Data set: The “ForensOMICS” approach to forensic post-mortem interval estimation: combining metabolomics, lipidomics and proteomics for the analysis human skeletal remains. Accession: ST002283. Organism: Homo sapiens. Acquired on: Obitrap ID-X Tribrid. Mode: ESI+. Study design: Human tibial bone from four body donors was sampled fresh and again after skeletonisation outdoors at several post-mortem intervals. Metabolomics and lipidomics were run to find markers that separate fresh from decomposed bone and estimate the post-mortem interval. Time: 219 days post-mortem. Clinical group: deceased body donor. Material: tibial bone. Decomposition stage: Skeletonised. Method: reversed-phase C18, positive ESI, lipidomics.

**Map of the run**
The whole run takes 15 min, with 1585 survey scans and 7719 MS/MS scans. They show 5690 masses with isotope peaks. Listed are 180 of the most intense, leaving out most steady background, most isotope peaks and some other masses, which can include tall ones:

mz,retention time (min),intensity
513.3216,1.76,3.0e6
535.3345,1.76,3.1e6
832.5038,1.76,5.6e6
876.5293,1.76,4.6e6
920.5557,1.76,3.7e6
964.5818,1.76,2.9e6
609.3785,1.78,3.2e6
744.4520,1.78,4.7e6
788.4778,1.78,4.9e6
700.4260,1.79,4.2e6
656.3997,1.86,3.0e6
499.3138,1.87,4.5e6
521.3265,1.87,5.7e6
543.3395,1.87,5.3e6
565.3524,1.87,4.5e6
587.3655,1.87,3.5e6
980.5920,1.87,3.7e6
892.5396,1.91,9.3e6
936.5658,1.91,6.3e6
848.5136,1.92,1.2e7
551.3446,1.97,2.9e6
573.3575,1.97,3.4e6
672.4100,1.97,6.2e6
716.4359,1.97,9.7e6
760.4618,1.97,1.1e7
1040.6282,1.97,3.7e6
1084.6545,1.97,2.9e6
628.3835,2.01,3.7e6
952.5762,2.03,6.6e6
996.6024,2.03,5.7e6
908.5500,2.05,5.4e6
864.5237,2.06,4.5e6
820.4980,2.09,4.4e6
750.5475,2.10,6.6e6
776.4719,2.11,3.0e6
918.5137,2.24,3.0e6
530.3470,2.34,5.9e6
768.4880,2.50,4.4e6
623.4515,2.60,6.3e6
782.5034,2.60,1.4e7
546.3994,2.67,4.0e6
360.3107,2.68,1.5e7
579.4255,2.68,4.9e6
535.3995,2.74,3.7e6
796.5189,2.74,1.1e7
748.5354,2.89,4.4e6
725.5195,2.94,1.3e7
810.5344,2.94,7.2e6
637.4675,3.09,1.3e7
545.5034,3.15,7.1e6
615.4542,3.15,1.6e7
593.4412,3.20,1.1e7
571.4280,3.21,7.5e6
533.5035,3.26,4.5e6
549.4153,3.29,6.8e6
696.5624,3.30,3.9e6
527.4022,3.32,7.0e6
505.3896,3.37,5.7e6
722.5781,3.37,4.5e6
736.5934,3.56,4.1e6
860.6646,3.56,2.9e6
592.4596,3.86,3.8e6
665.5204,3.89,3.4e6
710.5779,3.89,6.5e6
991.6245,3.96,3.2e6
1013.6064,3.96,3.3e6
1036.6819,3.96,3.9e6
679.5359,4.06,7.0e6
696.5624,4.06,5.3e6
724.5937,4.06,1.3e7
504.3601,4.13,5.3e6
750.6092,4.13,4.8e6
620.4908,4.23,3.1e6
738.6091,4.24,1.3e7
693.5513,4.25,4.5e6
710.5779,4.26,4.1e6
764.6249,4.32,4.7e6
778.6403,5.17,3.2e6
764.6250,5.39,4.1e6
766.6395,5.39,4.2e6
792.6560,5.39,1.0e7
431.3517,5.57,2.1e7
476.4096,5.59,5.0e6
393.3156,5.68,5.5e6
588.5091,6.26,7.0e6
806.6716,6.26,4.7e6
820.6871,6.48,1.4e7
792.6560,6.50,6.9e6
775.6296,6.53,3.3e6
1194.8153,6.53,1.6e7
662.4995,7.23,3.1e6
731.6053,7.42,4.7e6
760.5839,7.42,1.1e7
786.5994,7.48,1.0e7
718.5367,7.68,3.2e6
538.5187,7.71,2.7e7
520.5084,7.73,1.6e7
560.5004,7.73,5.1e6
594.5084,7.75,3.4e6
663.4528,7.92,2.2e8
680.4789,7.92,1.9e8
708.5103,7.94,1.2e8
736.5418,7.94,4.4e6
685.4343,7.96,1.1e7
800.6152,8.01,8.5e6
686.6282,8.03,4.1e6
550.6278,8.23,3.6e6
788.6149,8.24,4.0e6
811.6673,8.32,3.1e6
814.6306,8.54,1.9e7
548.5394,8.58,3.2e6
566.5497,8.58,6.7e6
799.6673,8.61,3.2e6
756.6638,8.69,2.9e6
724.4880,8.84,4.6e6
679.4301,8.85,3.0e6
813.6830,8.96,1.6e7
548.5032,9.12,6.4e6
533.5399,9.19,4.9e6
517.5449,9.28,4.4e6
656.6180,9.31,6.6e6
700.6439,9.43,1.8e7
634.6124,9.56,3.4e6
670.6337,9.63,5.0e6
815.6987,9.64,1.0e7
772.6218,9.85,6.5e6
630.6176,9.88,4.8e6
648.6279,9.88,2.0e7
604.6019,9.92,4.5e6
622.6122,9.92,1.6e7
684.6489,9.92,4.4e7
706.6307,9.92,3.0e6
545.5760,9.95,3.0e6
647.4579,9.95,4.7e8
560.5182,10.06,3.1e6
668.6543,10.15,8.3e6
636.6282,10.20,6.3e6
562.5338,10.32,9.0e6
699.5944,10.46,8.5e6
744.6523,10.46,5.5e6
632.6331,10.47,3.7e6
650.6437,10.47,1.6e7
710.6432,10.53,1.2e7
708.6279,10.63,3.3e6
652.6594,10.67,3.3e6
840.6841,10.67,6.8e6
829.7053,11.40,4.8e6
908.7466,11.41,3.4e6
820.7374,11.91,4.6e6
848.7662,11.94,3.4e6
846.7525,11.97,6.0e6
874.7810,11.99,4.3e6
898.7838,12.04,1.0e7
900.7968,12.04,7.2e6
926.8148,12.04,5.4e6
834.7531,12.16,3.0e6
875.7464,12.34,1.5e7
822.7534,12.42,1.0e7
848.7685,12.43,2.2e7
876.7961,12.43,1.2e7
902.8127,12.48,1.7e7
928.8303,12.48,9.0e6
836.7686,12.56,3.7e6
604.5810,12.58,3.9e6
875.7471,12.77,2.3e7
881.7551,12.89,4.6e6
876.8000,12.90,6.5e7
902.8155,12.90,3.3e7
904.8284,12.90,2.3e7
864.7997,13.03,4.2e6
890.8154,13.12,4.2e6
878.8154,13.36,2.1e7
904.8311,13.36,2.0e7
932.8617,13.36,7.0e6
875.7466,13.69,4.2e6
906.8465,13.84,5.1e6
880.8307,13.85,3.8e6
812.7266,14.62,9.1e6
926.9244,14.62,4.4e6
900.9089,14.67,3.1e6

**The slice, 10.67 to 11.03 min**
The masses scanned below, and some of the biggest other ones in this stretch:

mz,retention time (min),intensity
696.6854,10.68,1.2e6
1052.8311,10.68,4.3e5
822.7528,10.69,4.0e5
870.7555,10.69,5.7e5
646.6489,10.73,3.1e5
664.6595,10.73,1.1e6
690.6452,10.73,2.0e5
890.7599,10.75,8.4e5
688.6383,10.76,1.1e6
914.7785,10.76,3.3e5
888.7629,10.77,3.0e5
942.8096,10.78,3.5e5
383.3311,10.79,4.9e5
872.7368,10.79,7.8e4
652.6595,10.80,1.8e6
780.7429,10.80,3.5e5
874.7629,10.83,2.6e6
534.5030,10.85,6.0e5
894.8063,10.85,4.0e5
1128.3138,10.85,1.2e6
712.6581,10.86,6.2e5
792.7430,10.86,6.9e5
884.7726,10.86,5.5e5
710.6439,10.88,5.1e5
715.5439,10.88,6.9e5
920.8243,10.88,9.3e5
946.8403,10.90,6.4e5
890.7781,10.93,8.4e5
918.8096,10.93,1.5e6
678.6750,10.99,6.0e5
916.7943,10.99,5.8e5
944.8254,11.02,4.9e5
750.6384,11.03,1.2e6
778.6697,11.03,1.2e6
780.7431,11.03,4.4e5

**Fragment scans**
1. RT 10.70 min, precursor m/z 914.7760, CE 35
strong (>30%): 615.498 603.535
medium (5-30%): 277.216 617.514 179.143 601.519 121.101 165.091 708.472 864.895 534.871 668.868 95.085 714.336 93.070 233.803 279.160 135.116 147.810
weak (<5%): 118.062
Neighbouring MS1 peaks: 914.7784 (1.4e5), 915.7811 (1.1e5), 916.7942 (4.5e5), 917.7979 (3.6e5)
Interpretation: Best ion formula, uncertain: C57H104NO7+.
Fragment ions: m/z 93.070 C7H9+ | m/z 95.085 C7H11+ | m/z 121.101 C9H13+ | m/z 135.116 C10H15+ | m/z 165.091 C10H13O2+ | m/z 179.143 C12H19O+ | m/z 277.216 C18H29O2+ | m/z 601.519 C39H69O4+ | m/z 603.535 C39H71O4+ | m/z 615.498 C39H67O5+ | m/z 617.514 C39H69O5+

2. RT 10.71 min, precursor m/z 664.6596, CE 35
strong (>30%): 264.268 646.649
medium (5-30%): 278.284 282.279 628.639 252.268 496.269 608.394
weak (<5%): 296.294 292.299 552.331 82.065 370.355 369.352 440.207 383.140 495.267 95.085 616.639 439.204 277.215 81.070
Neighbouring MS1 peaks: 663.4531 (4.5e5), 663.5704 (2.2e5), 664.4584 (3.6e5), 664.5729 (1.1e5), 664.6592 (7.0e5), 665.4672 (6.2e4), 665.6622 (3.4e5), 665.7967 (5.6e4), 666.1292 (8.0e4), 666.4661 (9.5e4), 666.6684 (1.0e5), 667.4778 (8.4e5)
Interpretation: [M+H]+ of Cer 18:1;O2/25:0, C43H85NO3 (rule-based lipid annotation).
Fragment ions: m/z 252.268 C17H34N+ | m/z 264.268 C18H34N+ | m/z 278.284 C19H36N+ | m/z 282.279 C18H36NO+ | m/z 292.299 C20H38N+ | m/z 296.294 C19H38NO+ | m/z 628.639 C43H82NO+ (2 H2O lost) | m/z 646.649 C43H84NO2+ (H2O lost)

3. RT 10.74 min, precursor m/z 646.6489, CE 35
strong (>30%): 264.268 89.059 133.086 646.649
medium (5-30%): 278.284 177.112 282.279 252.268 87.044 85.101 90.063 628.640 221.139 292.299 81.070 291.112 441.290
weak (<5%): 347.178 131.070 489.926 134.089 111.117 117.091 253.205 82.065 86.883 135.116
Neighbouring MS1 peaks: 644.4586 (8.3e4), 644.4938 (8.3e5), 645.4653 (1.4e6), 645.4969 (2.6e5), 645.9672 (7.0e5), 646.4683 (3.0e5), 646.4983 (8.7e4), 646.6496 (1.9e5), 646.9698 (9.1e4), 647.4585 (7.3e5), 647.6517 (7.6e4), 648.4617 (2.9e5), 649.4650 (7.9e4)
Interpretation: Elutes with scan 2, and the two masses fit one molecule, C43H85NO3, as [M+H]+ there and [M+H-H2O]+ here. That would make the ion C43H84NO2+.
Fragment ions: m/z 81.070 C6H9+ | m/z 85.101 C6H13+ | m/z 87.044 C4H7O2+ | m/z 111.117 C8H15+ | m/z 117.091 C6H13O2+ | m/z 252.268 C17H34N+ | m/z 264.268 C18H34N+ | m/z 278.284 C19H36N+ | m/z 282.279 C18H36NO+ | m/z 292.299 C20H38N+ | m/z 646.649 C43H84NO2+ (precursor)

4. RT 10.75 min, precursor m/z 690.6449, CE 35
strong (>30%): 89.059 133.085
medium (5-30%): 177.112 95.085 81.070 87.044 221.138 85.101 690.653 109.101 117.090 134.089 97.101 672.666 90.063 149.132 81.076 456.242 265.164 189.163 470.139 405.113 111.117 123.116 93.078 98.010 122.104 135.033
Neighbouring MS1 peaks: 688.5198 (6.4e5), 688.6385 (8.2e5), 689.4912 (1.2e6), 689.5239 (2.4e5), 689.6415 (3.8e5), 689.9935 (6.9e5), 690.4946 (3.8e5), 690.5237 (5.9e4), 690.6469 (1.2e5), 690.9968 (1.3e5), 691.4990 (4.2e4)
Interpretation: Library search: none. Formula: undetermined. Low-mass fragments fit 149.132 C11H17+, 123.116 C9H15+, 117.090 C6H13O2+, 111.117 C8H15+, 109.101 C8H13+, 97.101 C7H13+, 95.085 C7H11+, 89.059 C4H9O2+, 87.044 C4H7O2+, 85.101 C6H13+, 81.070 C6H9+. Possible markers: 89.059 (polyethylene glycol unit). The spectrum may be mixed.

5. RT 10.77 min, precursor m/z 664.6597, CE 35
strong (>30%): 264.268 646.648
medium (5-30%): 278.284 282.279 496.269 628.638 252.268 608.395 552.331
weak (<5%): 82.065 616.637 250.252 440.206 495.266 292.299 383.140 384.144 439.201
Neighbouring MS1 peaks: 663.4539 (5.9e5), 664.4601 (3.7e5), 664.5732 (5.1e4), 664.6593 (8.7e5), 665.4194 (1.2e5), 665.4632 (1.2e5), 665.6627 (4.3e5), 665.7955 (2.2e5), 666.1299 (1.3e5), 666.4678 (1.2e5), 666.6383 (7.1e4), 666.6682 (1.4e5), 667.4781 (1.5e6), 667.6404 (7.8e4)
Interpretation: ceramide; Cer 18:1;O2/25:0; C43H85NO3; [M+H]+.
Fragment ions: m/z 82.065 C5H8N+ | m/z 252.268 C17H34N+ | m/z 264.268 C18H34N+ | m/z 278.284 C19H36N+ | m/z 282.279 C18H36NO+ | m/z 628.638 C43H82NO+ (2 H2O lost) | m/z 646.648 C43H84NO2+ (H2O lost)

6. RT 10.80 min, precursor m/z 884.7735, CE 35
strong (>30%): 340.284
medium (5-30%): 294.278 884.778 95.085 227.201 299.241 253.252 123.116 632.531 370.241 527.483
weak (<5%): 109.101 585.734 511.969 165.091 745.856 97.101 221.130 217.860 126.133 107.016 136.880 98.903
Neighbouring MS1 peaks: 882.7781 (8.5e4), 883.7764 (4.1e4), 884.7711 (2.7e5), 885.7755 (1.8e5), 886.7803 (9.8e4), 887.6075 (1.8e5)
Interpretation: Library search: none. Formula: undetermined. Low-mass fragments fit 123.116 C9H15+, 95.085 C7H11+.

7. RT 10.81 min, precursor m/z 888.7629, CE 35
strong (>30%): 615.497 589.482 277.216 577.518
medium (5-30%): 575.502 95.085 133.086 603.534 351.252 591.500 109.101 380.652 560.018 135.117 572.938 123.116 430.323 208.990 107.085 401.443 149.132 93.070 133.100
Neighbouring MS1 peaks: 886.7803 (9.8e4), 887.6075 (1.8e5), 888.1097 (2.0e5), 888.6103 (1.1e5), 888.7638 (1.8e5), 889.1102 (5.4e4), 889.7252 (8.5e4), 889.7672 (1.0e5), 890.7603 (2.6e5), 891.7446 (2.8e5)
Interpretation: Ion C55H102NO7+, likely [M+NH4]+ of C55H98O7; structure open.
Fragment ions: m/z 93.070 C7H9+ | m/z 95.085 C7H11+ | m/z 107.085 C8H11+ | m/z 109.101 C8H13+ | m/z 123.116 C9H15+ | m/z 135.117 C10H15+ | m/z 149.132 C11H17+ | m/z 277.216 C18H29O2+ | m/z 351.252 C21H35O4+ | m/z 575.502 C37H67O4+ | m/z 577.518 C37H69O4+ | m/z 589.482 C37H65O5+ | m/z 603.534 C39H71O4+ | m/z 615.497 C39H67O5+

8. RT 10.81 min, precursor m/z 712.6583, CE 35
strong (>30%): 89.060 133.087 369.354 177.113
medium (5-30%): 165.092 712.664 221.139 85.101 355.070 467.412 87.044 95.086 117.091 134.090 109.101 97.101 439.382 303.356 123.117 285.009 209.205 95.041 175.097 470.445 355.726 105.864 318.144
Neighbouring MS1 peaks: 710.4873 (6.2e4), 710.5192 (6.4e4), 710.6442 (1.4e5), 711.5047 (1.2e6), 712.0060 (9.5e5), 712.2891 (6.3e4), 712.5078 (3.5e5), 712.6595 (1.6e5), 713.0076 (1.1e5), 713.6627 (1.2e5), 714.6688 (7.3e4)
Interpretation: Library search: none. Formula: undetermined. Low-mass fragments fit 123.117 C9H15+, 97.101 C7H13+, 95.086 C7H11+, 89.060 C4H9O2+, 87.044 C4H7O2+, 85.101 C6H13+. Possible markers: 89.060 (polyethylene glycol unit). The spectrum may be mixed.

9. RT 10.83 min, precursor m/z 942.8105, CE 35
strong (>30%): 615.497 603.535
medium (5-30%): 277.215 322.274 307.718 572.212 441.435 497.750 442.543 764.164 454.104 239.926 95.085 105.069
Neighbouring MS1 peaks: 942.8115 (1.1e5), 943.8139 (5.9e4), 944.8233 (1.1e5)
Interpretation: Best ion formula, uncertain: C59H108NO7+.
Fragment ions: m/z 95.085 C7H11+ | m/z 105.069 C8H9+ | m/z 277.215 C18H29O2+ | m/z 322.274 C20H36NO2+ | m/z 603.535 C39H71O4+ | m/z 615.497 C39H67O5+

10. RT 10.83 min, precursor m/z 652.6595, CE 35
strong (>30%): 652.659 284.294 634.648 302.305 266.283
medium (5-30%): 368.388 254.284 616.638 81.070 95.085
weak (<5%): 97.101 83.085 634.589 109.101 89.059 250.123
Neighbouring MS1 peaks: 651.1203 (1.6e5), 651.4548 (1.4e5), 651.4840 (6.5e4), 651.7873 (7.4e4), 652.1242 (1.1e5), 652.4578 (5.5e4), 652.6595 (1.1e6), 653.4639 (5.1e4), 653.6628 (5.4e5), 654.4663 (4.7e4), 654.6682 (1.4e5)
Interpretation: Cer 42:0;O2, C42H85NO3, [M+H]+ (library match).
Fragment ions: m/z 95.085 C7H11+ | m/z 97.101 C7H13+ | m/z 109.101 C8H13+ | m/z 254.284 C17H36N+ | m/z 266.283 C18H36N+ | m/z 284.294 C18H38NO+ | m/z 302.305 C18H40NO2+ | m/z 368.388 C24H50NO+ | m/z 616.638 C42H82NO+ (2 H2O lost) | m/z 634.648 C42H84NO2+ (H2O lost) | m/z 652.659 C42H86NO3+ (precursor)

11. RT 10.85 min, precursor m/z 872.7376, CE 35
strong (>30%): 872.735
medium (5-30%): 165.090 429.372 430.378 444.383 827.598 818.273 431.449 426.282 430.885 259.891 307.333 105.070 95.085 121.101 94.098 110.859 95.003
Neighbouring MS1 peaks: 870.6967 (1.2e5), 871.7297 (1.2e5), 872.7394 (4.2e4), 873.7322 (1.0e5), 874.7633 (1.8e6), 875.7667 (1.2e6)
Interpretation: Best ion formula, uncertain: C55H99O7+. The selected precursor is its M+1 isotope peak.

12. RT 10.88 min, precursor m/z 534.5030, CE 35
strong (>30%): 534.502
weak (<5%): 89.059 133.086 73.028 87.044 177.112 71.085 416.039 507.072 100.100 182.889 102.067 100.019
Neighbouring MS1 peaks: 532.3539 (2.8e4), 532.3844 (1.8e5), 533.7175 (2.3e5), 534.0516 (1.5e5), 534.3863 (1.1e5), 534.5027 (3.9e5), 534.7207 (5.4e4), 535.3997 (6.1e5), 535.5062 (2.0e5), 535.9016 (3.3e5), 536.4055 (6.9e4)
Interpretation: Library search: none. Formula: undetermined. Low-mass fragments fit 89.059 C4H9O2+, 87.044 C4H7O2+, 73.028 C3H5O2+, 71.085 C5H11+. Possible markers: 89.059 (polyethylene glycol unit).

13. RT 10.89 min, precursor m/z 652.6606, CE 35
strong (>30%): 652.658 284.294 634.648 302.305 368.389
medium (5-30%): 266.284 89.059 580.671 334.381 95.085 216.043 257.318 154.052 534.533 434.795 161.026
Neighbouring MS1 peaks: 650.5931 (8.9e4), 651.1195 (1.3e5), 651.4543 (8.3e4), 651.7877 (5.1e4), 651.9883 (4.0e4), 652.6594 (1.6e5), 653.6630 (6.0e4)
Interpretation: Ion C42H86NO3+, likely [M+H]+ of C42H85NO3; structure open.
Fragment ions: m/z 95.085 C7H11+ | m/z 266.284 C18H36N+ | m/z 284.294 C18H38NO+ | m/z 302.305 C18H40NO2+ | m/z 634.648 C42H84NO2+ (H2O lost) | m/z 652.658 C42H86NO3+ (precursor)

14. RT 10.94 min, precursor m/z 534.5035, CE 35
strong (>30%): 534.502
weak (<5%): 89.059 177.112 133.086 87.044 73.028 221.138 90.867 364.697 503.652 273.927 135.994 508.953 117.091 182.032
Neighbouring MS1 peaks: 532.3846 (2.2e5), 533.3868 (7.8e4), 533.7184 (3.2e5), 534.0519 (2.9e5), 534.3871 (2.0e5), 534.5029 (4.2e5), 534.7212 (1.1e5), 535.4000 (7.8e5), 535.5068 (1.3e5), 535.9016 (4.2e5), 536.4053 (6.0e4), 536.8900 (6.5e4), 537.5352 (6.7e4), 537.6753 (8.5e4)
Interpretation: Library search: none. Formula: undetermined. Low-mass fragments fit 117.091 C6H13O2+, 89.059 C4H9O2+, 87.044 C4H7O2+, 73.028 C3H5O2+. Possible markers: 89.059 (polyethylene glycol unit). The spectrum may be mixed.

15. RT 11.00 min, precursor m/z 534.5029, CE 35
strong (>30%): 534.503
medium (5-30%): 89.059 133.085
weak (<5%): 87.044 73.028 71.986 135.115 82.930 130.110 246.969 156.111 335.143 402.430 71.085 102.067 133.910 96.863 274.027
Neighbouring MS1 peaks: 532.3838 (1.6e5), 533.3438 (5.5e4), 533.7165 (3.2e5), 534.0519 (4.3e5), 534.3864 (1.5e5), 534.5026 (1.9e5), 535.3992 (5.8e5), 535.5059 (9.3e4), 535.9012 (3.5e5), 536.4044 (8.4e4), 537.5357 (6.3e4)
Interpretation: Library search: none. Formula: undetermined. Low-mass fragments fit 89.059 C4H9O2+, 87.044 C4H7O2+, 73.028 C3H5O2+, 71.085 C5H11+. Possible markers: 89.059 (polyethylene glycol unit). The spectrum may be mixed.

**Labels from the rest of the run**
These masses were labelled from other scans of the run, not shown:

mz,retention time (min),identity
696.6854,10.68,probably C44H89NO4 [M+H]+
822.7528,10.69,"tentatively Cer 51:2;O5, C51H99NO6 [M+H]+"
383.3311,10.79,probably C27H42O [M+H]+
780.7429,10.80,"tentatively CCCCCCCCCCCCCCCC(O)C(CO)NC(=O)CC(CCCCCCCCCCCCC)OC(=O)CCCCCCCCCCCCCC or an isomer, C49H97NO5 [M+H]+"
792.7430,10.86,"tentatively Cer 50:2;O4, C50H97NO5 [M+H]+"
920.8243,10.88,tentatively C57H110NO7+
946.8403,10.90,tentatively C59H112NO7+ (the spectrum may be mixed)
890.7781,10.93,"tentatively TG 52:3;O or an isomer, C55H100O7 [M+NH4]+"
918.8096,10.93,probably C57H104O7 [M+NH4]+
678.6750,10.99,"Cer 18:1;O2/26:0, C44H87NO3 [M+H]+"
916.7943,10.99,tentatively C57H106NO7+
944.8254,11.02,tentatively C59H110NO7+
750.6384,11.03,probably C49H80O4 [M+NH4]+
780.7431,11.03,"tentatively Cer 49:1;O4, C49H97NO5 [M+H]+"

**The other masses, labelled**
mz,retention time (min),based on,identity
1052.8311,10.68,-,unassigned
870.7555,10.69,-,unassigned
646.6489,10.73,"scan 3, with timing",probably [M+H-H2O]+ of the molecule that gives 664.6595 (Cer 18:1;O2/25:0)
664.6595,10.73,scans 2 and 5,"Cer 18:1;O2/25:0, C43H85NO3 [M+H]+"
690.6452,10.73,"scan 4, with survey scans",probably an isotope peak of 688.6383
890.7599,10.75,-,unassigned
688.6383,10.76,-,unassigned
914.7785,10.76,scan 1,tentatively C57H104NO7+
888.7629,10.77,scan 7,probably C55H98O7 [M+NH4]+
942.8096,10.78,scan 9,tentatively C59H108NO7+
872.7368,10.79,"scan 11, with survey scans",probably an isotope peak of 871.7311
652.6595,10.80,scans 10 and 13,"putatively Cer 42:0;O2, C42H85NO3 [M+H]+"
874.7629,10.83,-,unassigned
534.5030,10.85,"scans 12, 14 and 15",unassigned
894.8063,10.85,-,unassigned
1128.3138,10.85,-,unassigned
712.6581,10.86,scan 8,unassigned
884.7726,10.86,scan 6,unassigned
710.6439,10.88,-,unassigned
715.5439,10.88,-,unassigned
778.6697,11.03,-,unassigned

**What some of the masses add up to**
- At 10.73 min, 2 masses probably come from one molecule, Cer 18:1;O2/25:0 (C43H85NO3): 664.6595 [M+H]+ and 646.6489 [M+H-H2O]+.